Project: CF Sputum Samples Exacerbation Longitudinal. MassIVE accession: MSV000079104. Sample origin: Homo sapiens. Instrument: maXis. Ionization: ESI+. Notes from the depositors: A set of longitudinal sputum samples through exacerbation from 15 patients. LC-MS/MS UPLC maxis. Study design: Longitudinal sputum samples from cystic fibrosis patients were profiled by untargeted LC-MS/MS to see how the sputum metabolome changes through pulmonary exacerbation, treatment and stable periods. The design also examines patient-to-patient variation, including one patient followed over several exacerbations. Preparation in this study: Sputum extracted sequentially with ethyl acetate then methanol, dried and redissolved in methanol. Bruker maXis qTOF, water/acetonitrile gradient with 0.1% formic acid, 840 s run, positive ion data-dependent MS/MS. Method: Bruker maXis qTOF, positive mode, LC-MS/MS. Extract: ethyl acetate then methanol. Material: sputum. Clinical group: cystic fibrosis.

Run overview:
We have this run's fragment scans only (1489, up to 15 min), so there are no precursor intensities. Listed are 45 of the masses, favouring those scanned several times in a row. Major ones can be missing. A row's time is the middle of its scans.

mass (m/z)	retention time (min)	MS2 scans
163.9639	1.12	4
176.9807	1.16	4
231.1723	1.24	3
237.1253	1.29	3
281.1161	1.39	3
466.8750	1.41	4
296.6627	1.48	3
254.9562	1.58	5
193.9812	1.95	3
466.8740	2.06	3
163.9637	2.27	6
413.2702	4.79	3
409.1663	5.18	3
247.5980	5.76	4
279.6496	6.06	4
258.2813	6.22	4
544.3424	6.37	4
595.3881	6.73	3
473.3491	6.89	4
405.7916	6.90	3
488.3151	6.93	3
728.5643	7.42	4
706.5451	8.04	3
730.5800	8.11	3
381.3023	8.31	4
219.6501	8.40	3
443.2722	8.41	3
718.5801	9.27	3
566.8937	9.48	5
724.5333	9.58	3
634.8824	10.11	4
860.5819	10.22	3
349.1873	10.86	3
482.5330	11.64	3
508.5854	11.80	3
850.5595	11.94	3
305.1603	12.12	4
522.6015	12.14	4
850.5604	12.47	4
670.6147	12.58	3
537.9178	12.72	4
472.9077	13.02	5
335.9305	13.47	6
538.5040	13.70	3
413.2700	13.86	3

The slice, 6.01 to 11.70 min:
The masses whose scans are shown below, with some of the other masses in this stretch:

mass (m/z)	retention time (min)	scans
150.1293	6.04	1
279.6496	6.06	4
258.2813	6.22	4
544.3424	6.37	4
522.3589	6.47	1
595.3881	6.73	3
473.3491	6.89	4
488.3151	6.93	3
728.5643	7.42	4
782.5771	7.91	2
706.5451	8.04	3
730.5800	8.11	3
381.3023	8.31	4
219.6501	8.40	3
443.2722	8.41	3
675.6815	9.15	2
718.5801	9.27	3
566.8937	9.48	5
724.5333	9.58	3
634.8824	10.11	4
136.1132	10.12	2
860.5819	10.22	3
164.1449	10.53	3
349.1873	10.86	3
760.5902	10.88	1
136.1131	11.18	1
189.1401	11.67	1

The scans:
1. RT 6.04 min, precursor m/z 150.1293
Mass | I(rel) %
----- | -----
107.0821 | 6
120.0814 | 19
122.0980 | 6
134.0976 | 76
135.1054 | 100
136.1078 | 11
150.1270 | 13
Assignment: Ion formula C10H16N+; adduct and structure open. Class: Pyridines and derivatives.

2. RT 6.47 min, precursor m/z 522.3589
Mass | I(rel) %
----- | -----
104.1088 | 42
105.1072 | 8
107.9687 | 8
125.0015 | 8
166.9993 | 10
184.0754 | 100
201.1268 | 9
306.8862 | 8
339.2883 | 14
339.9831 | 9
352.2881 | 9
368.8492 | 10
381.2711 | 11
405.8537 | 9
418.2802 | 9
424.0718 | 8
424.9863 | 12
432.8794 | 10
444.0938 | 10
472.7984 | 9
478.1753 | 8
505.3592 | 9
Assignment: Ion formula C26H53NO7P+; adduct and structure open. Class: Glycerophospholipids.

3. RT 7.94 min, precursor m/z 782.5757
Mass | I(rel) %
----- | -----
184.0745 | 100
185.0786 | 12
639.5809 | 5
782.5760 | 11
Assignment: Likely formula C44H80NO8P ([M+H]+, ion C44H81NO8P+). Class: Glycerophospholipids.

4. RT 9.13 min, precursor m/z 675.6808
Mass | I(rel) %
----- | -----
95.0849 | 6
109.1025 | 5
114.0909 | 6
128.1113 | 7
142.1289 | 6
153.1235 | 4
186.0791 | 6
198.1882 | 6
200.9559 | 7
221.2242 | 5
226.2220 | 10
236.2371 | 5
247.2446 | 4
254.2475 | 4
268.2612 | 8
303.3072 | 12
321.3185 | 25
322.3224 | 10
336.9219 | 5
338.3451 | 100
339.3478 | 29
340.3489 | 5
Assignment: Ion formula C44H87N2O2+; adduct and structure open.

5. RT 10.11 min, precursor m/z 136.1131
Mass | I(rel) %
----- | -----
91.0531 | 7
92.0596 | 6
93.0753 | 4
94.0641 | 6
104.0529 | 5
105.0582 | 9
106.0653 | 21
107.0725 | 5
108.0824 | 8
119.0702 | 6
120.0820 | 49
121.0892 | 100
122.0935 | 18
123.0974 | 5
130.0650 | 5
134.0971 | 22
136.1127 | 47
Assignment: Ion formula C9H14N+; adduct and structure open.

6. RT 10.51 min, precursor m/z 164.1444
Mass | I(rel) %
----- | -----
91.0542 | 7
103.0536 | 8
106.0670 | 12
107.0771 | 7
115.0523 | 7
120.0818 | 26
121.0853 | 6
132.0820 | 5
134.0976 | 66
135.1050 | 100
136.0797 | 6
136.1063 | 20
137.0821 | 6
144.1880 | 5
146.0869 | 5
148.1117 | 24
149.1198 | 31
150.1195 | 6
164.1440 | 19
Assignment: Likely formula C11H17N ([M+H]+, ion C11H18N+). Class: Pyridines and derivatives.

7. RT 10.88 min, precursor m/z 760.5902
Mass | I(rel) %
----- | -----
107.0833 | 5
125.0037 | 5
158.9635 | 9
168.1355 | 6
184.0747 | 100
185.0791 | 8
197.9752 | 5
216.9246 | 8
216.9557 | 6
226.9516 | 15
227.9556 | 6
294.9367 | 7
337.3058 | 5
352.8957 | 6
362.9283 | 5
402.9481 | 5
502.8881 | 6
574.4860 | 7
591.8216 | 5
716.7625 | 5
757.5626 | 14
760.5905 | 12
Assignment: Lipid PC 34:1 (C42H82NO8P, [M+H]+); chains and positions are not fixed.

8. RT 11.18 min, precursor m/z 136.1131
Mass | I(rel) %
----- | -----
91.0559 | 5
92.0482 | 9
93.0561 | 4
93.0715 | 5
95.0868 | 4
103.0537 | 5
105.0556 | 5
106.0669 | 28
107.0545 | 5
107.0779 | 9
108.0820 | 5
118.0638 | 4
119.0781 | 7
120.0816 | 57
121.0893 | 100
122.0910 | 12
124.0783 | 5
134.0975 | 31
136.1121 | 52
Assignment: Ion formula C9H14N+; adduct and structure open.

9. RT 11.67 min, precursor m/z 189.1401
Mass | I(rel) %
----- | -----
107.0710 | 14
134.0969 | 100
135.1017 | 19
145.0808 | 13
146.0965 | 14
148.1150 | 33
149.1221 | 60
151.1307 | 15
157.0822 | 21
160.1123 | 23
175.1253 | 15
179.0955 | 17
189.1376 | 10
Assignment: Ion formula C12H17N2+; adduct and structure open.

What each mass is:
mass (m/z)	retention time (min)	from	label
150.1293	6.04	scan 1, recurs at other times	C10H16N+ (perhaps background, or a peak's tail)
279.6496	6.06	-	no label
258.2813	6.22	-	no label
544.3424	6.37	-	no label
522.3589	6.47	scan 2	C26H53NO7P+
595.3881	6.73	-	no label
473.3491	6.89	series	likely a PEG-type polymer or detergent, one of a series with steps of C2H4O
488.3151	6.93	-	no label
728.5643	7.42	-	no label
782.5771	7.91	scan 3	probably C44H80NO8P [M+H]+
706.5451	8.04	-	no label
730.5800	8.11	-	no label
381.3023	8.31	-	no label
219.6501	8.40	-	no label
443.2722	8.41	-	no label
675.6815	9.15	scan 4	C44H87N2O2+
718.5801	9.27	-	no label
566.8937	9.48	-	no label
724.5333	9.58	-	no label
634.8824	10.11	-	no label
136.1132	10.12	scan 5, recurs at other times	C9H14N+ (perhaps background, or a peak's tail)
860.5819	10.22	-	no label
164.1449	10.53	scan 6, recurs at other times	probably C11H17N [M+H]+ (perhaps background, or a peak's tail)
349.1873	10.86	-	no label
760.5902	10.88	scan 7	PC 34:1, C42H82NO8P [M+H]+
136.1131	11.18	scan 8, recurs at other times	C9H14N+ (perhaps background, or a peak's tail)
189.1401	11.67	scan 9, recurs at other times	C12H17N2+ (perhaps background, or a peak's tail)